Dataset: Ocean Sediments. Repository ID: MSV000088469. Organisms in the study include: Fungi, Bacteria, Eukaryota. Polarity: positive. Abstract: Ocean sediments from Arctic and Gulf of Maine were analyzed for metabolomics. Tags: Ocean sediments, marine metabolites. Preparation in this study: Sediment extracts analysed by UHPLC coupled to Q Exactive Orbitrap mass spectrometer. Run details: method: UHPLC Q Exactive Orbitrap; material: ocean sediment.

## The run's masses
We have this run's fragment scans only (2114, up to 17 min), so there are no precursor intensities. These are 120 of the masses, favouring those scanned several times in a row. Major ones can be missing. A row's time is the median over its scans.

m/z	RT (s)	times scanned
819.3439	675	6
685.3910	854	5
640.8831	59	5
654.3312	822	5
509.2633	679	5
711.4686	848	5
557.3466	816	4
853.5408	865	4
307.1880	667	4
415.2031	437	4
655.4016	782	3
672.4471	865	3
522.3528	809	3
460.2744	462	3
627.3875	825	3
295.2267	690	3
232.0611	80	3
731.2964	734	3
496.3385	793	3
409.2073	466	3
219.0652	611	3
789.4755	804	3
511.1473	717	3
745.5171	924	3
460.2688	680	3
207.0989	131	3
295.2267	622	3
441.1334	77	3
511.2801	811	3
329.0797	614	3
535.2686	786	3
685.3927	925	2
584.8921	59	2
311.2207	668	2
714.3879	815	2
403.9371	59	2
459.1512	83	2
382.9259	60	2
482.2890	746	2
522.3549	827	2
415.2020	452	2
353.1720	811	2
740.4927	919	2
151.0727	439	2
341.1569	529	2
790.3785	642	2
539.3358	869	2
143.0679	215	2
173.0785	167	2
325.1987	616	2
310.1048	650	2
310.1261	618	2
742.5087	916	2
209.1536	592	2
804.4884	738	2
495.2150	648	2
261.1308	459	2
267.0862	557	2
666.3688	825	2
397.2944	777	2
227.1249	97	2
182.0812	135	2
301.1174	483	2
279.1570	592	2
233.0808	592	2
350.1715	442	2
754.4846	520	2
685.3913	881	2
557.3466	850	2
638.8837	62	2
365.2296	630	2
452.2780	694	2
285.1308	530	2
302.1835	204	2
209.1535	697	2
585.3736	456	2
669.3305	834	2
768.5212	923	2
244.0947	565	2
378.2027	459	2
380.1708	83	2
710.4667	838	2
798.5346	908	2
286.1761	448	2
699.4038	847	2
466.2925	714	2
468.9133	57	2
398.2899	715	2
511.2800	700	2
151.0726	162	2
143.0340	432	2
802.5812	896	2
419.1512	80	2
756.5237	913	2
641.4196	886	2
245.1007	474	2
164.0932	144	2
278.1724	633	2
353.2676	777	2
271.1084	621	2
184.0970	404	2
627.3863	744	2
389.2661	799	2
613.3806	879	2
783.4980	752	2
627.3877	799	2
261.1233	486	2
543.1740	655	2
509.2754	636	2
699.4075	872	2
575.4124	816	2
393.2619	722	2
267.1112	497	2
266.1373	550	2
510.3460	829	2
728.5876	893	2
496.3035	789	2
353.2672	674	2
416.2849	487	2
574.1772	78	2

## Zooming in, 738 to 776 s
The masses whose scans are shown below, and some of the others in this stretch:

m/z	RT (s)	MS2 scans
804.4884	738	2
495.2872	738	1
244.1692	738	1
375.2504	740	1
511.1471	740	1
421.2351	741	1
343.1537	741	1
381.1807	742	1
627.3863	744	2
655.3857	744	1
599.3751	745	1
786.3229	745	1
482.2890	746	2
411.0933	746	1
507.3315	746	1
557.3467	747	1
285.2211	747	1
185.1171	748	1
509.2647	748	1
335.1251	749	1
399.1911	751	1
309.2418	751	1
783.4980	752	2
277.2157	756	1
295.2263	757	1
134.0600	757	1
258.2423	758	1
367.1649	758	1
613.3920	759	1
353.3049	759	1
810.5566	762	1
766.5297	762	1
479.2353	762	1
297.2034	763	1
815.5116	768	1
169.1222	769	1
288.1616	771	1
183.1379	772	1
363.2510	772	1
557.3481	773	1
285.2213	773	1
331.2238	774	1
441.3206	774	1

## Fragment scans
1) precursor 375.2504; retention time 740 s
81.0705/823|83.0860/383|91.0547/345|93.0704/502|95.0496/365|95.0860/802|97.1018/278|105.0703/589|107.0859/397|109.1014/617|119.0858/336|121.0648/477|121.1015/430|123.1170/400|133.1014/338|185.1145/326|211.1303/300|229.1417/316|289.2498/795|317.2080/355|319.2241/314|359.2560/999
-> Best ion formula, uncertain: C21H36NaO4+.
Peak formulas, by exact mass:
  81.0705 = C6H9+
  83.0860 = C6H11+
  91.0547 = C7H7+
  93.0704 = C7H9+
  95.0496 = C6H7O+
  95.0860 = C7H11+
  97.1018 = C7H13+
  105.0703 = C8H9+
  107.0859 = C8H11+
  109.1014 = C8H13+
  119.0858 = C9H11+
  121.0648 = C8H9O+
  121.1015 = C9H13+
  123.1170 = C9H15+
  133.1014 = C10H13+
  185.1145 = C8H18NaO3+
  211.1303 = C10H20NaO3+
  229.1417 = C10H22NaO4+
  319.2241 = C18H32NaO3+

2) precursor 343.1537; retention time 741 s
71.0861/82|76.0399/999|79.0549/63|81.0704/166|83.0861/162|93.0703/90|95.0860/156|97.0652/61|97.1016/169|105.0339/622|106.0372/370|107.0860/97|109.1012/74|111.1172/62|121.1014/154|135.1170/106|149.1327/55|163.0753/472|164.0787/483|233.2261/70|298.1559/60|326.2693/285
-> Best ion formula, uncertain: C20H23O5+. Some main peaks are unassigned, so the spectrum may be mixed.

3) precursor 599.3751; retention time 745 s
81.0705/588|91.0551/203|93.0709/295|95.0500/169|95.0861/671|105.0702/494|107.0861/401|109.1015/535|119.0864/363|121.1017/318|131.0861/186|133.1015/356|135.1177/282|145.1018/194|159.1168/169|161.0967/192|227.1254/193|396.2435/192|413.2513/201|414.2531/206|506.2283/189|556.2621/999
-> By mass alone: 159.1168 C12H15+, 145.1018 C11H13+, 135.1177 C10H15+, 133.1015 C10H13+, 131.0861 C10H11+, 121.1017 C9H13+, 109.1015 C8H13+, 107.0861 C8H11+, 105.0702 C8H9+, 95.0861 C7H11+, 81.0705 C6H9+.

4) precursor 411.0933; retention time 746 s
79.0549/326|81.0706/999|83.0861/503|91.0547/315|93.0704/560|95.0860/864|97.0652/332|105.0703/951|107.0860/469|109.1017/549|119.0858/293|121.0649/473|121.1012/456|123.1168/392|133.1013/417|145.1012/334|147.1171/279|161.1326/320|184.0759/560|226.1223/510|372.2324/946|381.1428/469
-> By mass alone: 161.1326 C12H17+, 147.1171 C11H15+, 145.1012 C11H13+, 133.1013 C10H13+, 123.1168 C9H15+, 121.1012 C9H13+, 121.0649 C8H9O+, 119.0858 C9H11+, 109.1017 C8H13+, 107.0860 C8H11+, 105.0703 C8H9+, 97.0652 C6H9O+, 95.0860 C7H11+, 93.0704 C7H9+, 91.0547 C7H7+, 83.0861 C6H11+, 81.0706 C6H9+, 79.0549 C6H7+. Commonly read as 91.0547 (benzyl or tropylium), though other structures fit.

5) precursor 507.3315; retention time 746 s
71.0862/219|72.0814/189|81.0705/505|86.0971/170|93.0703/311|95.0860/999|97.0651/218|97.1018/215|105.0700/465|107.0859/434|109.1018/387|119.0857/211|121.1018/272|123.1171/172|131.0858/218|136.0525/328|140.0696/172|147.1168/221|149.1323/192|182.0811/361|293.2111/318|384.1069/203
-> By mass alone: 149.1323 C11H17+, 147.1168 C11H15+, 131.0858 C10H11+, 123.1171 C9H15+, 121.1018 C9H13+, 119.0857 C9H11+, 109.1018 C8H13+, 107.0859 C8H11+, 105.0700 C8H9+, 97.1018 C7H13+, 97.0651 C6H9O+, 95.0860 C7H11+, 93.0703 C7H9+, 86.0971 C5H12N+, 81.0705 C6H9+, 72.0814 C4H10N+, 71.0862 C5H11+. Commonly read as 86.0971 (leucine or isoleucine immonium), though other structures fit.

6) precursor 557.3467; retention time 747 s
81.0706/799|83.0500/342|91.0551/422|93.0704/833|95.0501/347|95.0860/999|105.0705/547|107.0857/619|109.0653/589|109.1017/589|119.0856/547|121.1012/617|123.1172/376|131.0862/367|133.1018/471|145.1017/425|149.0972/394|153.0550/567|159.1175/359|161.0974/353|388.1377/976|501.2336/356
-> C33H49O7+; most likely C33H48O7 as [M+H]+. No structure assigned.
Peak formulas, by exact mass:
  81.0706 = C6H9+
  83.0500 = C5H7O+
  91.0551 = C7H7+
  93.0704 = C7H9+
  95.0501 = C6H7O+
  95.0860 = C7H11+
  105.0705 = C8H9+
  107.0857 = C8H11+
  109.0653 = C7H9O+
  109.1017 = C8H13+
  119.0856 = C9H11+
  121.1012 = C9H13+
  123.1172 = C9H15+
  131.0862 = C10H11+
  133.1018 = C10H13+
  145.1017 = C11H13+
  149.0972 = C10H13O+
  153.0550 = C8H9O3+
  159.1175 = C12H15+
  161.0974 = C11H13O+
Structure candidates for C33H48O7 [M+H]+, most likely first:
  0.10 Kazusamycin, CCC(C=CC1OC(=O)C=CC1C)=CC(C)CC=CC(C)=CC(CO)C(=O)C(C)C(O)C(C)CC(C)=CC(=O)O
  0.90 none of these

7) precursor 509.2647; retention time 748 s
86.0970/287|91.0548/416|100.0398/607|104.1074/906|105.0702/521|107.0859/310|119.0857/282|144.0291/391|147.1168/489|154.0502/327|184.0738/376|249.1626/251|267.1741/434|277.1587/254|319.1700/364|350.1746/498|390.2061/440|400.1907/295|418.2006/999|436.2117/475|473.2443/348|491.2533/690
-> Precursor loses 2 H2O to 473.2443. By mass alone: 154.0502 C7H8NO3+, 147.1168 C11H15+, 119.0857 C9H11+, 107.0859 C8H11+, 105.0702 C8H9+, 104.1074 C5H14NO+, 100.0398 C4H6NO2+, 91.0548 C7H7+, 86.0970 C5H12N+. Commonly read as 104.1074 (choline), 91.0548 (benzyl or tropylium), though other structures fit.

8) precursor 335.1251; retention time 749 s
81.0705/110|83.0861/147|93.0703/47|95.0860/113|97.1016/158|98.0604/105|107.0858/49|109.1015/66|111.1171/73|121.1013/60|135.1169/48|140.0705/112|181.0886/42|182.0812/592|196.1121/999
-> By mass alone: 140.0705 C7H10NO2+, 121.1013 C9H13+, 111.1171 C8H15+, 109.1015 C8H13+, 98.0604 C5H8NO+, 97.1016 C7H13+, 95.0860 C7H11+, 83.0861 C6H11+, 81.0705 C6H9+.

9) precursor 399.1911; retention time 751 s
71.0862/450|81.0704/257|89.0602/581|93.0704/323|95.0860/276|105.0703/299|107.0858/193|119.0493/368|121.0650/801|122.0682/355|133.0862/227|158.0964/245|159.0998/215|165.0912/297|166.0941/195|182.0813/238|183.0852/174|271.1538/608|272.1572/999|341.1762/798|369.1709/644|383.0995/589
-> Formula candidates: C22H27N2O5+, score 0.67. Top candidate: [M+H]+ of C22H26N2O5. Assuming C22H27N2O5+: assigned product ions: 341.1762 C21H25O4+, 271.1538 C14H23O5+, 182.0813 C9H12NO3+, 165.0912 C10H13O2+, 158.0964 C11H12N+, 121.0650 C8H9O+, 119.0493 C8H7O+, 107.0858 C8H11+, 105.0703 C8H9+, 95.0860 C7H11+, 93.0704 C7H9+, 81.0704 C6H9+, 71.0862 C5H11+.

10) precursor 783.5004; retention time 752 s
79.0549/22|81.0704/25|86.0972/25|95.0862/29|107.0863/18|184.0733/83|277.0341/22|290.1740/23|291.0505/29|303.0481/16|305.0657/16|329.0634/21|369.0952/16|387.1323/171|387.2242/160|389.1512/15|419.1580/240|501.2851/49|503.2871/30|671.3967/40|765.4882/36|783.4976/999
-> By mass alone: 107.0863 C8H11+, 95.0862 C7H11+, 81.0704 C6H9+, 79.0549 C6H7+.

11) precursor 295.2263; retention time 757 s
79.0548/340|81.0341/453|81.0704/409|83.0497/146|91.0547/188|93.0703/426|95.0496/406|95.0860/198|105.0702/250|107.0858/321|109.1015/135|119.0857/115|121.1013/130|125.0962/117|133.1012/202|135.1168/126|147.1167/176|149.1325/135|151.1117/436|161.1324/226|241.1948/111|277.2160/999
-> Tentatively the lipid FA 18:3;O (C18H30O3, [M+H]+).
Peak formulas, by exact mass:
  79.0548 = C6H7+
  81.0341 = C5H5O+
  81.0704 = C6H9+
  83.0497 = C5H7O+
  91.0547 = C7H7+
  93.0703 = C7H9+
  95.0496 = C6H7O+
  95.0860 = C7H11+
  105.0702 = C8H9+
  107.0858 = C8H11+
  109.1015 = C8H13+
  119.0857 = C9H11+
  121.1013 = C9H13+
  125.0962 = C8H13O+
  133.1012 = C10H13+
  135.1168 = C10H15+
  147.1167 = C11H15+
  149.1325 = C11H17+
  151.1117 = C10H15O+
  161.1324 = C12H17+
  241.1948 = C18H25+
  277.2160 = C18H29O2+

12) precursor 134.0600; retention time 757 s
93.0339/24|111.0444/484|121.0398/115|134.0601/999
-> Composition C8H8NO+; not identified further.

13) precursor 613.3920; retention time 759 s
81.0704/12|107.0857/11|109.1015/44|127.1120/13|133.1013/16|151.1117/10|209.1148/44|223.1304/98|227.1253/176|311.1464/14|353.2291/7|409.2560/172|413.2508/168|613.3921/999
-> By mass alone: 151.1117 C10H15O+, 133.1013 C10H13+, 127.1120 C8H15O+, 109.1015 C8H13+, 107.0857 C8H11+, 81.0704 C6H9+.

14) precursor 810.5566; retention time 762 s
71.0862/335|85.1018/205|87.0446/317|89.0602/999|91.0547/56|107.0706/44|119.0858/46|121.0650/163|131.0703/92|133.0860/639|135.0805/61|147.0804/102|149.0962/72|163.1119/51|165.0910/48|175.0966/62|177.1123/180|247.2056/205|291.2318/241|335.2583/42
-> [M+NH4]+ of C41H76O14; a weak lead is CCCCCCCCCc1ccc(OCCOCCOCCOCCOCCOCCOCCOCCOCCOCCOCCOCCOCCO)cc1 or something close to it.
Peak formulas, by exact mass:
  71.0862 = C5H11+
  85.1018 = C6H13+
  87.0446 = C4H7O2+
  89.0602 = C4H9O2+
  91.0547 = C7H7+
  107.0706 = C4H11O3+
  119.0858 = C9H11+
  121.0650 = C8H9O+
  131.0703 = C6H11O3+
  133.0860 = C6H13O3+
  135.0805 = C9H11O+
  147.0804 = C10H11O+
  149.0962 = C10H13O+
  163.1119 = C11H15O+
  165.0910 = C10H13O2+
  175.0966 = C8H15O4+
  177.1123 = C8H17O4+
  247.2056 = C17H27O+
  291.2318 = C19H31O2+
  335.2583 = C21H35O3+
Structure candidates for C41H76O14 [M+NH4]+, most likely first:
  0.23 CCCCCCCCCc1ccc(OCCOCCOCCOCCOCCOCCOCCOCCOCCOCCOCCOCCOCCO)cc1
  0.05 CCCCCCC(C)(C)c1ccc(OCCOCCOCCOCCOCCOCCOCCOCCOCCOCCOCCOCCOCCO)cc1
  0.05 CCC(C)CCC(CC)c1ccc(OCCOCCOCCOCCOCCOCCOCCOCCOCCOCCOCCOCCOCCO)cc1
  0.03 CCCCCC(C)(CC)c1ccc(OCCOCCOCCOCCOCCOCCOCCOCCOCCOCCOCCOCCOCCO)cc1
  0.64 none of these

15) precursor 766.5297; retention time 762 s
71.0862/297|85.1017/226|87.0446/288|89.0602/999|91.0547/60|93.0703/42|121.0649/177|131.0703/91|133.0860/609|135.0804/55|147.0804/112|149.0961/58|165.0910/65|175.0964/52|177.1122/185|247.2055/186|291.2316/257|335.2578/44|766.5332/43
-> [M+NH4]+ of C39H72O13; a weak lead is CCCCCCCCCc1ccc(OCCOCCOCCOCCOCCOCCOCCOCCOCCOCCOCCOCCO)cc1 or something close to it.
Peak formulas, by exact mass:
  71.0862 = C5H11+
  85.1017 = C6H13+
  87.0446 = C4H7O2+
  89.0602 = C4H9O2+
  91.0547 = C7H7+
  93.0703 = C7H9+
  121.0649 = C8H9O+
  131.0703 = C6H11O3+
  133.0860 = C6H13O3+
  135.0804 = C9H11O+
  147.0804 = C10H11O+
  149.0961 = C10H13O+
  165.0910 = C10H13O2+
  175.0964 = C8H15O4+
  177.1122 = C8H17O4+
  247.2055 = C17H27O+
  291.2316 = C19H31O2+
  335.2578 = C21H35O3+
  766.5332 = C39H76NO13+ precursor
Structure candidates for C39H72O13 [M+NH4]+, most likely first:
  0.33 CCCCCCCCCc1ccc(OCCOCCOCCOCCOCCOCCOCCOCCOCCOCCOCCOCCO)cc1
  0.04 CCCCCCC(C)(C)c1ccc(OCCOCCOCCOCCOCCOCCOCCOCCOCCOCCOCCOCCO)cc1
  0.63 none of these

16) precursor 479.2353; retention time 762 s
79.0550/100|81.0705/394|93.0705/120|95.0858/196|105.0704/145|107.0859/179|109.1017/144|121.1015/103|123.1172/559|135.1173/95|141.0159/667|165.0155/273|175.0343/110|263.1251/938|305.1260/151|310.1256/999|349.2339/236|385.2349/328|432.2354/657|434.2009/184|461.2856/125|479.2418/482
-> C22H36N2NaO8+; most likely C22H36N2O8 as [M+Na]+. No structure assigned. This scan alone may not settle the call.
Peak formulas, by exact mass:
  79.0550 = C6H7+
  81.0705 = C6H9+
  93.0705 = C7H9+
  95.0858 = C7H11+
  105.0704 = C8H9+
  107.0859 = C8H11+
  109.1017 = C8H13+
  121.1015 = C9H13+
  123.1172 = C9H15+
  135.1173 = C10H15+
  141.0159 = C4H6NaO4+
  349.2339 = C16H33N2O6+
  385.2349 = C19H33N2O6+
  479.2418 = C22H36N2NaO8+ precursor

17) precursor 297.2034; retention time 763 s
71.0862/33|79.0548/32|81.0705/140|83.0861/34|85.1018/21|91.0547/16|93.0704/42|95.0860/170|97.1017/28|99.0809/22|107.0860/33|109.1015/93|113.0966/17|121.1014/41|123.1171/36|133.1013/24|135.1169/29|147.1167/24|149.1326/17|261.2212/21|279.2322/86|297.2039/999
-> By mass alone: 113.0966 C7H13O+, 99.0809 C6H11O+, 97.1017 C7H13+, 95.0860 C7H11+, 93.0704 C7H9+, 91.0547 C7H7+, 85.1018 C6H13+, 83.0861 C6H11+, 81.0705 C6H9+, 79.0548 C6H7+, 71.0862 C5H11+. Formula candidates: C15H30NaO4+, score 0.10. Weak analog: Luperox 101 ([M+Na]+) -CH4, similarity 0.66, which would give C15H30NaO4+.

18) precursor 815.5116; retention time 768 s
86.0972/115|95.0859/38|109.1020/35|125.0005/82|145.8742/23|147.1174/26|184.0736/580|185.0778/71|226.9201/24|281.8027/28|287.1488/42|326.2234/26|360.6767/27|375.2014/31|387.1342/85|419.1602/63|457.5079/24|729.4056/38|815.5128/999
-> By mass alone: 95.0859 C7H11+, 86.0972 C5H12N+.

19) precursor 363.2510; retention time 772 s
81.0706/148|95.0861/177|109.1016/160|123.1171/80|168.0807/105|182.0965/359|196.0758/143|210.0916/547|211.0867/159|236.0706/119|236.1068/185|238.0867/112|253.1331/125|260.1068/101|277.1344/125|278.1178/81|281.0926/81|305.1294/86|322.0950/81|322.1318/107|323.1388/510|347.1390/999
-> By mass alone: 123.1171 C9H15+, 109.1016 C8H13+, 95.0861 C7H11+, 81.0706 C6H9+.

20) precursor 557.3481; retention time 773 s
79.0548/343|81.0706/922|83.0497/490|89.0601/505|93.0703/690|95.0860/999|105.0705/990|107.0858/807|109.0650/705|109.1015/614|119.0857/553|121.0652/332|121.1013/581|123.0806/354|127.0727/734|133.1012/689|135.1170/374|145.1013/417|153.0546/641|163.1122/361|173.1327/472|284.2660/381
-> C33H49O7+; most likely C33H48O7 as [M+H]+. No structure assigned.
Peak formulas, by exact mass:
  79.0548 = C6H7+
  81.0706 = C6H9+
  83.0497 = C5H7O+
  93.0703 = C7H9+
  95.0860 = C7H11+
  105.0705 = C8H9+
  107.0858 = C8H11+
  109.0650 = C7H9O+
  109.1015 = C8H13+
  119.0857 = C9H11+
  121.0652 = C8H9O+
  121.1013 = C9H13+
  123.0806 = C8H11O+
  133.1012 = C10H13+
  135.1170 = C10H15+
  145.1013 = C11H13+
  153.0546 = C8H9O3+
  163.1122 = C11H15O+
  173.1327 = C13H17+
Structure candidates for C33H48O7 [M+H]+, most likely first:
  0.10 Kazusamycin, CCC(C=CC1OC(=O)C=CC1C)=CC(C)CC=CC(C)=CC(CO)C(=O)C(C)C(O)C(C)CC(C)=CC(=O)O
  0.90 none of these

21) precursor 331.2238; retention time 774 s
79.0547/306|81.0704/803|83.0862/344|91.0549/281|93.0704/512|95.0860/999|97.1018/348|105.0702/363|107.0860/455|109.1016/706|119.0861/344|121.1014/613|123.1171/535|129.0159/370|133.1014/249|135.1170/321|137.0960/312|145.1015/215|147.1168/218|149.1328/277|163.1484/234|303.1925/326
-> Precursor loses C2H4 to 303.1925. By mass alone: 163.1484 C12H19+, 149.1328 C11H17+, 147.1168 C11H15+, 137.0960 C9H13O+, 135.1170 C10H15+, 133.1014 C10H13+, 123.1171 C9H15+, 121.1014 C9H13+, 119.0861 C9H11+, 109.1016 C8H13+, 107.0860 C8H11+, 105.0702 C8H9+, 97.1018 C7H13+, 95.0860 C7H11+, 93.0704 C7H9+, 91.0549 C7H7+, 83.0862 C6H11+, 81.0704 C6H9+, 79.0547 C6H7+. Commonly read as 91.0549 (benzyl or tropylium), though other structures fit. Formula candidates: C19H32NaO3+, score 0.29; C16H31N2O5+, score 0.08.

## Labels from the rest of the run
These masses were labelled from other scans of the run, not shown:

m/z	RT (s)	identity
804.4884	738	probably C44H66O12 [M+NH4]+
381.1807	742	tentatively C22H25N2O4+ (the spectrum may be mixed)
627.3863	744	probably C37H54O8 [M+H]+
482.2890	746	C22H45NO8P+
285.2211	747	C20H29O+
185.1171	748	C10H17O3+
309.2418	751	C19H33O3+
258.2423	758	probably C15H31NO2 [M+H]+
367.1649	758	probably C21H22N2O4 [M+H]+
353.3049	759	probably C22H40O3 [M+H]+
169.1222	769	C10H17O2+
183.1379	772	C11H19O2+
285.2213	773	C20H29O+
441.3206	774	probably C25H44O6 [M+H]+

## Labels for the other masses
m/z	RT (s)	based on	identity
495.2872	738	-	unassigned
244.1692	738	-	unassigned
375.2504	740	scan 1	tentatively C21H36NaO4+
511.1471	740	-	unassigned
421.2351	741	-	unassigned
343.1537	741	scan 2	tentatively C20H23O5+ (the spectrum may be mixed)
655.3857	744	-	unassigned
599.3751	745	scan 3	unassigned
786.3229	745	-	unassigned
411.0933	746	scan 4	unassigned
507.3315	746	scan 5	unassigned
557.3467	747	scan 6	probably C33H48O7 [M+H]+
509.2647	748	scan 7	unassigned
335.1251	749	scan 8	unassigned
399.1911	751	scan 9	unassigned
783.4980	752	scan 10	unassigned
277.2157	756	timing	probably [M+H-H2O]+ of the molecule that gives 295.2263 (tentatively FA 18:3;O)
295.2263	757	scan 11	tentatively FA 18:3;O, C18H30O3 [M+H]+
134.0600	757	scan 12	probably C8H8NO+
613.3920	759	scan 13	unassigned
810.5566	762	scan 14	tentatively CCCCCCCCCc1ccc(OCCOCCOCCOCCOCCOCCOCCOCCOCCOCCOCCOCCOCCO)cc1 or an isomer, C41H76O14 [M+NH4]+, usually a lab contaminant
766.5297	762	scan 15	tentatively CCCCCCCCCc1ccc(OCCOCCOCCOCCOCCOCCOCCOCCOCCOCCOCCOCCO)cc1 or an isomer, C39H72O13 [M+NH4]+, usually a lab contaminant
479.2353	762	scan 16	probably C22H36N2O8 [M+Na]+
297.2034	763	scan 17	unassigned
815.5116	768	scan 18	unassigned
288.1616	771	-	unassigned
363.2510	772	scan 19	unassigned
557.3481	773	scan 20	probably C33H48O7 [M+H]+
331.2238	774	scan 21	unassigned

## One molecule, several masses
- At 757 s, 2 masses probably come from one molecule, tentatively FA 18:3;O (C18H30O3): 295.2263 [M+H]+ and 277.2157 [M+H-H2O]+.